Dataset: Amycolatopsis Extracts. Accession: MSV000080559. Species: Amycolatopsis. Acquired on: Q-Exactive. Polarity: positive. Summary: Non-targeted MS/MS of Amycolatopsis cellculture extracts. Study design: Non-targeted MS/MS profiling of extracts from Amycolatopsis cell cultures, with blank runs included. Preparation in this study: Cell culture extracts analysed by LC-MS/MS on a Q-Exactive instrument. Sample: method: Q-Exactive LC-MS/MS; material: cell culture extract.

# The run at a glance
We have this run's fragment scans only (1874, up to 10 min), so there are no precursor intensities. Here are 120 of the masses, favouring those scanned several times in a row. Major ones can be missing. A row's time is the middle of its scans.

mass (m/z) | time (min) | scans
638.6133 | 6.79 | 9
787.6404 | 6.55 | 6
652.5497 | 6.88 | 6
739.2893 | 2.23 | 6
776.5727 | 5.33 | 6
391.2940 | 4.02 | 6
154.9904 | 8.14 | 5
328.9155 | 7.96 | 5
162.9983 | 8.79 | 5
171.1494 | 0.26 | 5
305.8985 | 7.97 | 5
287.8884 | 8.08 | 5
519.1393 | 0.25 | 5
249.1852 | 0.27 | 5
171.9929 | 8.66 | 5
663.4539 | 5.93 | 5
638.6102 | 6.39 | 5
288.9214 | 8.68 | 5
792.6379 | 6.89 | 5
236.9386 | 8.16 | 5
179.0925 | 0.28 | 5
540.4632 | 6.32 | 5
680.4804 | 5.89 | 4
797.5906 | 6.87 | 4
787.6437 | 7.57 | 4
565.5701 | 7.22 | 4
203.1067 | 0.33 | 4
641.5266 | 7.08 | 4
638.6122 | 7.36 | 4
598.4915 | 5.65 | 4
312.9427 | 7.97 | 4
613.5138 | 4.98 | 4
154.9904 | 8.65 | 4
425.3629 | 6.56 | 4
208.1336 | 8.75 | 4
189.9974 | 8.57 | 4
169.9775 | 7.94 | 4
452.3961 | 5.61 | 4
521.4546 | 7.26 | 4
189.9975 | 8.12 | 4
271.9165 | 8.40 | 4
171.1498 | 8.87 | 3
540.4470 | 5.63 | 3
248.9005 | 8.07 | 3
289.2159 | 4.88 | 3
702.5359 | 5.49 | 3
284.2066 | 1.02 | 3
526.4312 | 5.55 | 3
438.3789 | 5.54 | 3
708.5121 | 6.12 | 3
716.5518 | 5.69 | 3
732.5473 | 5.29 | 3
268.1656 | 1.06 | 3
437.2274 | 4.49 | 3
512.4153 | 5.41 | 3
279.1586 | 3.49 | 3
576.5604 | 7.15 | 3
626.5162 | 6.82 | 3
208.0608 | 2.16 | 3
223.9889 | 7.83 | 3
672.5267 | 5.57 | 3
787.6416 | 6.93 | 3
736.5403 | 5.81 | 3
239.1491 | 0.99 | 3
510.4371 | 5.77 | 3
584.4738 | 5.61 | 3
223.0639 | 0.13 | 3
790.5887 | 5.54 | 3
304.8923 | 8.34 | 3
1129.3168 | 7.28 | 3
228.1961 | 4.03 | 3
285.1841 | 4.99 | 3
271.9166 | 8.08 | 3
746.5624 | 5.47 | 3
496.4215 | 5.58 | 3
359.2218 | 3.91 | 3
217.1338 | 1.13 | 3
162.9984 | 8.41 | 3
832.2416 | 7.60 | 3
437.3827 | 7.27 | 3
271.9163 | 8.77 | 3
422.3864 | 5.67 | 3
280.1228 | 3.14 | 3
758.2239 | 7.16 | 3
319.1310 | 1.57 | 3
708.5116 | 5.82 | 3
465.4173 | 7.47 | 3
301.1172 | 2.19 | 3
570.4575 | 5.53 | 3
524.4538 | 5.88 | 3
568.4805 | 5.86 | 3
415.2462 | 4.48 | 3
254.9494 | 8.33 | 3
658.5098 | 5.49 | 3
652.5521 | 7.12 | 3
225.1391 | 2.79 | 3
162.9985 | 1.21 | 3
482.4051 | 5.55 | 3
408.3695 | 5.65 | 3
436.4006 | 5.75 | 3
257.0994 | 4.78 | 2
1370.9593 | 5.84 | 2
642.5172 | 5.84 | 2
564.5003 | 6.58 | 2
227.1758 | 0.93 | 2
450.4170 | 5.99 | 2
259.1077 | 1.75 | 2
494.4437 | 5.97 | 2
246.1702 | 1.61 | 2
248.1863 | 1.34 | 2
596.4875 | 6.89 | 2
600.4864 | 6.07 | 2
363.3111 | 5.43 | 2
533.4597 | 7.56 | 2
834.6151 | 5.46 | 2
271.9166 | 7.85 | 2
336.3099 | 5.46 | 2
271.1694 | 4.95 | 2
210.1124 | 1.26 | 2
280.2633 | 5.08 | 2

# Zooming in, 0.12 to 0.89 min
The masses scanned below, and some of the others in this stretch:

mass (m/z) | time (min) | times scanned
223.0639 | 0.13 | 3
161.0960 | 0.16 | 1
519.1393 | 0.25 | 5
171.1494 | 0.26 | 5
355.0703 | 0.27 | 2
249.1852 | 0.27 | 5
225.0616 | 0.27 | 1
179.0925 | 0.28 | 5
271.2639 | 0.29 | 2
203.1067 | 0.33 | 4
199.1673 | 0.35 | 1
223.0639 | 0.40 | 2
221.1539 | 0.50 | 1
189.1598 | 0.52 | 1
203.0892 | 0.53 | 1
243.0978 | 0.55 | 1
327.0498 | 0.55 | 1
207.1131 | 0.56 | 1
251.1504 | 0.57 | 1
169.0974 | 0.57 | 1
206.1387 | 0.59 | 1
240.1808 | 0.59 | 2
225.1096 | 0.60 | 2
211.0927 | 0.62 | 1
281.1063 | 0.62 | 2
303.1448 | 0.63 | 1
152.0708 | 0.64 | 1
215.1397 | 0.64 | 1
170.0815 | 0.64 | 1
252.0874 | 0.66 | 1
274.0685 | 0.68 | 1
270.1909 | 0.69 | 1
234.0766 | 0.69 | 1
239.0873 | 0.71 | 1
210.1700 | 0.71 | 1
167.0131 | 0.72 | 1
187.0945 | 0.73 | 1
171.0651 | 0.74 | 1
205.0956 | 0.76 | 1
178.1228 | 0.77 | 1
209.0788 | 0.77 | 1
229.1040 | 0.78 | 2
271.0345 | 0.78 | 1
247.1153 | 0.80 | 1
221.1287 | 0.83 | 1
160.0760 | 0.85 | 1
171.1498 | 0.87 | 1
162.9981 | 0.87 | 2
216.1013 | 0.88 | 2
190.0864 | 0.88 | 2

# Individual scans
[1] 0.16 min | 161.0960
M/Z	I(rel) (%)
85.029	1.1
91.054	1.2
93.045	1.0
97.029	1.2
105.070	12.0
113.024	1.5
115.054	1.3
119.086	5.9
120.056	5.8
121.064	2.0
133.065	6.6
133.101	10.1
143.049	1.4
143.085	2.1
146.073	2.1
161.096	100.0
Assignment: Ion formula C11H13O+; adduct and structure open.
Annotated peaks: 91.054 C7H7+ (C4H6O lost); 105.070 C8H9+ (C3H4O lost); 115.054 C9H7+ (C2H6O lost); 119.086 C9H11+ (C2H2O lost); 121.064 C8H9O+ (C3H4 lost); 133.065 C9H9O+ (C2H4 lost); 133.101 C10H13+ (CO lost); 143.085 C11H11+ (H2O lost); 146.073 C10H10O+•; 161.096 C11H13O+ (precursor)

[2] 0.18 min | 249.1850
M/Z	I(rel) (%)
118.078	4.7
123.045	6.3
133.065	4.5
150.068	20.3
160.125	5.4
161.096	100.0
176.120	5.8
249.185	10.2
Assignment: Ion formula C16H25O2+; adduct and structure open.
Annotated peaks: 123.045 C7H7O2+ (C9H18 lost); 133.065 C9H9O+ (C7H16O lost); 150.068 C9H10O2+•; 161.096 C11H13O+ (C5H12O lost); 249.185 C16H25O2+ (precursor)

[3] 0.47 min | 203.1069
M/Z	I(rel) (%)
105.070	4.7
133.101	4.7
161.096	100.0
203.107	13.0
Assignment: Ion formula C13H15O2+; adduct and structure open.
Annotated peaks: 105.070 C8H9+ (C5H6O2 lost); 133.101 C10H13+ (C3H2O2 lost); 161.096 C11H13O+ (C2H2O lost); 203.107 C13H15O2+ (precursor)

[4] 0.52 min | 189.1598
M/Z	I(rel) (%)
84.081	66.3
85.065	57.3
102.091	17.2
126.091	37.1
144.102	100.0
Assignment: Ion formula C9H21N2O2+; adduct and structure open.
Annotated peaks: 84.081 C5H10N+ (C4H11NO2 lost); 85.065 C5H9O+ (C4H12N2O lost); 102.091 C5H12NO+ (C4H9NO lost); 126.091 C7H12NO+; 144.102 C7H14NO2+ (C2H7N lost)
Chance of each structure for C9H17NO2 [M+NH4]+: N-(4-oxopentyl)butanamide, CCCC(=O)NCCCC(C)=O, p=0.45; not listed, p=0.55

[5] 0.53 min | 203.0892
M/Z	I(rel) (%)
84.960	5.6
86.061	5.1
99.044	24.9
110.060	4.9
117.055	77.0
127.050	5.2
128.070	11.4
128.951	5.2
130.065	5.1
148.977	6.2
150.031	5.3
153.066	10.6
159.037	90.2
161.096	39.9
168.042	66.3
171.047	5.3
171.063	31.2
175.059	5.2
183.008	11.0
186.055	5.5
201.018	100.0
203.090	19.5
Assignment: Losses from the precursor: CH4O to 171.063. Fragments with one fitting formula: 127.050 C5H7N2O2+, 86.061 C4H8NO+.

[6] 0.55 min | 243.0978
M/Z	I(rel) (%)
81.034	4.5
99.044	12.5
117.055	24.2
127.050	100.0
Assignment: Putatively Thymidine (C10H14N2O5, [M+H]+): Cc1cn(C2CC(O)C(CO)O2)c(=O)[nH]c1=O A positional isomer or stereoisomer could give the same spectrum.
Annotated peaks: 81.034 C5H5O+ (C5H10N2O4 lost); 99.044 C5H7O2+ (C5H8N2O3 lost); 117.055 C5H9O3+ from *C1CC(O)C(CO)O1; 127.050 C5H7N2O2+ from *n1cc(C)c(=O)[nH]c1=O

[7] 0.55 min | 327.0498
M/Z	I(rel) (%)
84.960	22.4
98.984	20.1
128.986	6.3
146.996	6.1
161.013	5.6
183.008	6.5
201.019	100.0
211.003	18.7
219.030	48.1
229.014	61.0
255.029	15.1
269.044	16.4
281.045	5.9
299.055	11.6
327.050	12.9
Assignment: Likely metal adduct ion.

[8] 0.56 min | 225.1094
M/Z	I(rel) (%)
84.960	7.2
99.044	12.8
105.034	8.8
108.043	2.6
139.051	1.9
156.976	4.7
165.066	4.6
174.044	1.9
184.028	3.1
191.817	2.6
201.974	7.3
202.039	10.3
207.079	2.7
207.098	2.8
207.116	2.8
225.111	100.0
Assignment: Losses from the precursor: H2O to 207.098. Fragments with one fitting formula: 99.044 C5H7O2+.

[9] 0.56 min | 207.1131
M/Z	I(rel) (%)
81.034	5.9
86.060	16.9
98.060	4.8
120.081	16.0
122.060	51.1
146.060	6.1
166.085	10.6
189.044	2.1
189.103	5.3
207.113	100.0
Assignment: Ion formula C11H15N2O2+; adduct and structure open.
Annotated peaks: 81.034 C5H5O+ (C6H10N2O lost); 86.060 C4H8NO+ (C7H7NO lost); 98.060 C5H8NO+ (C6H7NO lost); 120.081 C8H10N+ (C3H5NO2 lost); 122.060 C7H8NO+ (C4H7NO lost); 146.060 C9H8NO+ (C2H7NO lost); 189.103 C11H13N2O+ (H2O lost); 207.113 C11H15N2O2+ (precursor)

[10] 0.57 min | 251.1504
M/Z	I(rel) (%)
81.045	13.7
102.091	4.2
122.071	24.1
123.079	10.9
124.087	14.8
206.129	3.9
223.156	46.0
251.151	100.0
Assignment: Ion C12H19N4O2+, likely [M+H]+ of C12H18N4O2; structure open. Likely class: Diazines.
Annotated peaks: 81.045 C4H5N2+ (C8H14N2O2 lost); 102.091 C5H12NO+ (C7H7N3O lost); 122.071 C6H8N3+ (C6H11NO2 lost); 123.079 C6H9N3+•; 124.087 C6H10N3+ (C6H9NO2 lost); 206.129 C11H16N3O+ (CH3NO lost); 223.156 C11H19N4O+ (CO lost); 251.151 C12H19N4O2+ (precursor)
Chance of each structure for C12H18N4O2 [M+H]+: CC(=CCCO)N(C=O)Cc1cnc(C)nc1N, p=0.19; CCC(=O)C(C)N(C=O)Cc1cnc(C)nc1N (in silico), p=0.09; not listed, p=0.72

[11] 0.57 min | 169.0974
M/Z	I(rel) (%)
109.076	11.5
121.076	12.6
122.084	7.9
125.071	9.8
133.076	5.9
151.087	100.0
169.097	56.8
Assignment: Ion C8H13N2O2+, likely [M+H]+ of C8H12N2O2; structure open. Likely class: Diazines.
Annotated peaks: 109.076 C6H9N2+ (C2H4O2 lost); 121.076 C7H9N2+ (CH4O2 lost); 125.071 C6H9N2O+ (C2H4O lost); 133.076 C8H9N2+ (2 H2O lost); 151.087 C8H11N2O+ (H2O lost); 169.097 C8H13N2O2+ (precursor)
Chance of each structure for C8H12N2O2 [M+H]+: 2-[5-(2-hydroxyethyl)pyrazin-2-yl]ethanol, OCCc1cnc(CCO)cn1, p=0.24; 2-[6-(2-hydroxyethyl)pyrazin-2-yl]ethanol, OCCc1cncc(CCO)n1, p=0.15; 2-[3-(2-hydroxyethyl)pyrazin-2-yl]ethanol, OCCc1nccnc1CCO, p=0.04; not listed, p=0.57

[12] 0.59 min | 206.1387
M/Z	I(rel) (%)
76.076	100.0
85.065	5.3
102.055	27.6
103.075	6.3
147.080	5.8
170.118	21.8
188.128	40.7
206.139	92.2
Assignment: Putatively Dexpanthenol (C9H19NO4, [M+H]+): CC(C)(CO)C(O)C(=O)NCCCO. (Lipids and lipid-like molecules / Fatty Acyls).
Annotated peaks: 76.076 C3H10NO+ (C6H10O3 lost); 85.065 C5H9O+ (C4H11NO3 lost); 102.055 C4H8NO2+ from *C(=O)NCCCO; 103.075 C5H11O2+ from *C(O)C(C)(C)CO; 170.118 C9H16NO2+ (2 H2O lost); 188.128 C9H18NO3+ (H2O lost); 206.139 C9H20NO4+ (precursor)

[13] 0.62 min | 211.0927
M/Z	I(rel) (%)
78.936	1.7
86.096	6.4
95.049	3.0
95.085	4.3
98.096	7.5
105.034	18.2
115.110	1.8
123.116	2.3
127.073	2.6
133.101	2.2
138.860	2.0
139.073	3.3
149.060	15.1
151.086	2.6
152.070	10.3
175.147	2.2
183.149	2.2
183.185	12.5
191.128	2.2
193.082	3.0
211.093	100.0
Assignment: Losses from the precursor: H2O to 193.082. Fragments with one fitting formula: 95.085 C7H11+.

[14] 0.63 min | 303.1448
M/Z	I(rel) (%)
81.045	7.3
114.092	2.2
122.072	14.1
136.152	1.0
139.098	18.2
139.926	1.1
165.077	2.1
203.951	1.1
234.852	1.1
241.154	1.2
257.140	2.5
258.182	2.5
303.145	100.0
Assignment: Tentative formulas, best first: C15H19N4O3+, score 0.72. If right, neutral C15H18N4O3, [M+H]+. If C15H19N4O3+: fragments: 257.140 C14H17N4O+, 165.077 C7H9N4O+, 139.098 C6H11N4+, 122.072 C6H8N3+, 114.092 C6H12NO+, 81.045 C4H5N2+. Losses from the precursor: CH2O2 to 257.140.

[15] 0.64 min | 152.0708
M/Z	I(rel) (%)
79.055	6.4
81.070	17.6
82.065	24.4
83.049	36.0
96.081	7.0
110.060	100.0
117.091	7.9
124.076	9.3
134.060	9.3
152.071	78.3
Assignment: Ion formula C8H10NO2+; adduct and structure open.
Annotated peaks: 79.055 C6H7+ (C2H3NO2 lost); 81.070 C6H9+ (C2HNO2 lost); 82.065 C5H8N+ (C3H2O2 lost); 83.049 C5H7O+ (C3H3NO lost); 96.081 C6H10N+ (C2O2 lost); 110.060 C6H8NO+ (C2H2O lost); 124.076 C7H10NO+ (CO lost); 134.060 C8H8NO+ (H2O lost); 152.071 C8H10NO2+ (precursor)

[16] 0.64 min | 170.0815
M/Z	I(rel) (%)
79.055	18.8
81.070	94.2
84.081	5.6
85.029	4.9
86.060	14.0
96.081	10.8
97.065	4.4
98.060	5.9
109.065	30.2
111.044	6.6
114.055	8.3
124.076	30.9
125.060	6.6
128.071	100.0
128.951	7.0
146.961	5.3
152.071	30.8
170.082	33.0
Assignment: Ion formula C8H12NO3+; adduct and structure open.
Annotated peaks: 79.055 C6H7+ (C2H5NO3 lost); 81.070 C6H9+ (C2H3NO3 lost); 84.081 C5H10N+ (C3H2O3 lost); 85.029 C4H5O2+ (C4H7NO lost); 86.060 C4H8NO+ (C4H4O2 lost); 96.081 C6H10N+ (C2H2O3 lost); 97.065 C6H9O+ (C2H3NO2 lost); 98.060 C5H8NO+ (C3H4O2 lost); 109.065 C7H9O+ (CH3NO2 lost); 111.044 C6H7O2+ (C2H5NO lost); 114.055 C5H8NO2+ (C3H4O lost); 124.076 C7H10NO+ (CH2O2 lost); 125.060 C7H9O2+ (CH3NO lost); 128.071 C6H10NO2+ (C2H2O lost); 152.071 C8H10NO2+ (H2O lost); 170.082 C8H12NO3+ (precursor)

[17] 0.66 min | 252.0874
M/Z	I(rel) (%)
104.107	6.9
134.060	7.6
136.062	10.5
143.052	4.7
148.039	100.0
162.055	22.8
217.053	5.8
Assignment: Best ion formula, uncertain: C12H14NO5+.
Annotated peaks: 134.060 C8H8NO+ (C4H6O4 lost); 148.039 C8H6NO2+ (C4H8O3 lost); 162.055 C9H8NO2+ (C3H6O3 lost)

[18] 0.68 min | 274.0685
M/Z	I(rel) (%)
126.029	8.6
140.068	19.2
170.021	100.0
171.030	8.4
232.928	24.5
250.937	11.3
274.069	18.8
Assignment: Tentative formulas, best first: C7H17NO8P+, score 0.11; C12H13NNaO5+, score 0.08.

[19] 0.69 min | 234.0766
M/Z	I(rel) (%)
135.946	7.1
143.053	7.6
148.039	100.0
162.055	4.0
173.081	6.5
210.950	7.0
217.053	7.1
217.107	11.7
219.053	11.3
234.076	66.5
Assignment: Best ion formula, uncertain: C12H12NO4+.
Annotated peaks: 148.039 C8H6NO2+ (C4H6O2 lost); 162.055 C9H8NO2+ (C3H4O2 lost); 219.053 C11H9NO4+•; 234.076 C12H12NO4+ (precursor)

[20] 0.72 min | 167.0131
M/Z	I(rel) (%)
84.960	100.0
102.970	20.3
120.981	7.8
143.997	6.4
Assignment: Likely inorganic or metal-containing ion.

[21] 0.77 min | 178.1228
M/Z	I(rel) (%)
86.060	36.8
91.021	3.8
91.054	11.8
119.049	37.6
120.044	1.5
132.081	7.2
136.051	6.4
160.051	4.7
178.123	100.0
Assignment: Ion C11H16NO+, likely [M+H]+ of C11H15NO; structure open.
Annotated peaks: 86.060 C4H8NO+ (C7H8 lost); 91.054 C7H7+ (C4H9NO lost); 119.049 C8H7O+ (C3H9N lost); 120.044 C7H6NO+ (C4H10 lost); 132.081 C9H10N+ (C2H6O lost); 178.123 C11H16NO+ (precursor)
Chance of each structure for C11H15NO [M+H]+: 3-methyl-N-propylbenzamide, CCCNC(=O)c1cccc(C)c1, p=0.07; N-ethyl-N,3-dimethylbenzamide, CCN(C)C(=O)c1cccc(C)c1, p=0.03; not listed, p=0.90

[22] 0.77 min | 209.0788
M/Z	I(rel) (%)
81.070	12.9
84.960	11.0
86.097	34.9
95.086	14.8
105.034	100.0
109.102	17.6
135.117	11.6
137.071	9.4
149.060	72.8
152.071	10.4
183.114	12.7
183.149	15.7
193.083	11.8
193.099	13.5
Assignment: Fragments with one fitting formula: 152.071 C8H10NO2+, 109.102 C8H13+, 95.086 C7H11+, 81.070 C6H9+.

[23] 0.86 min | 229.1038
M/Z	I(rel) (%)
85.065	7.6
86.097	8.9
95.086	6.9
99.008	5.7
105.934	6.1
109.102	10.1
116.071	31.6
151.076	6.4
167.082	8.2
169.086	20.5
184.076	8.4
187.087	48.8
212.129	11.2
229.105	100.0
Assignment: Fragments with one fitting formula: 85.065 C5H9O+.

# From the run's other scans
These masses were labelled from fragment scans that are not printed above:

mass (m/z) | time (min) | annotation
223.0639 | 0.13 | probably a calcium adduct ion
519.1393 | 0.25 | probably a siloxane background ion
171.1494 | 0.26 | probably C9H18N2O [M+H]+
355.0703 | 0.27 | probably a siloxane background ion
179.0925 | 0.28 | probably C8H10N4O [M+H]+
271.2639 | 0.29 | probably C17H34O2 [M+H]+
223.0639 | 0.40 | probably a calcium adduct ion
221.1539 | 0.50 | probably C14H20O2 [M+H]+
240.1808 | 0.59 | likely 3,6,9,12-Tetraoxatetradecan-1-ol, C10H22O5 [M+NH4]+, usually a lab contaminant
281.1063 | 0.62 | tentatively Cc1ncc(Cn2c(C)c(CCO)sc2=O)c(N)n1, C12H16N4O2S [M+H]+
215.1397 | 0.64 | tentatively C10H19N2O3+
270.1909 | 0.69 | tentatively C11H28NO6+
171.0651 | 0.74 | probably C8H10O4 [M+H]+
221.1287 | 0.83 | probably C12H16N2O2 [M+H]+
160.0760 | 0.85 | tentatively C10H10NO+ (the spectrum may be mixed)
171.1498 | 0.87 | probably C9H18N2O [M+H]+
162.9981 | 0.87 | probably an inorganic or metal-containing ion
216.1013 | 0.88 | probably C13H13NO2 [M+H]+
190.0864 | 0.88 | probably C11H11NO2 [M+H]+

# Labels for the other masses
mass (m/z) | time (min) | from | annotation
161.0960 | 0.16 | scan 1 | C11H13O+
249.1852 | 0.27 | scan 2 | C16H25O2+
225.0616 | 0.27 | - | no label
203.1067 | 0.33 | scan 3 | C13H15O2+
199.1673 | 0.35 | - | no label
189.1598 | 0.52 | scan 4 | C9H21N2O2+
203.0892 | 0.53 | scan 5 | no label
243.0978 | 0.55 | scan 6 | putatively Thymidine, C10H14N2O5 [M+H]+
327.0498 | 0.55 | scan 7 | probably a metal adduct ion
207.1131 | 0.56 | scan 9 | C11H15N2O2+
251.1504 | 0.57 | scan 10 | probably C12H18N4O2 [M+H]+
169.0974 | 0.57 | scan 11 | probably C8H12N2O2 [M+H]+
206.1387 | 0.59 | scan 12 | putatively Dexpanthenol, C9H19NO4 [M+H]+
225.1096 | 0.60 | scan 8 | no label
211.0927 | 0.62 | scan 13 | no label
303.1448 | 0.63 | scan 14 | no label
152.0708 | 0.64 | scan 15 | C8H10NO2+
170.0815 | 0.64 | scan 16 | C8H12NO3+
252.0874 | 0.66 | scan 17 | tentatively C12H14NO5+
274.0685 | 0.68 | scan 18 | no label
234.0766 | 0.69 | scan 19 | tentatively C12H12NO4+
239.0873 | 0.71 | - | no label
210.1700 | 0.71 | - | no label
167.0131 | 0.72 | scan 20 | probably an inorganic or metal-containing ion
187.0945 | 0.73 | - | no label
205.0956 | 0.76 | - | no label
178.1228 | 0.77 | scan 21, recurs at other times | probably C11H15NO [M+H]+ (perhaps background, or a peak's tail)
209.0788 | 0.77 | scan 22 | no label
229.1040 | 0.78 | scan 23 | no label
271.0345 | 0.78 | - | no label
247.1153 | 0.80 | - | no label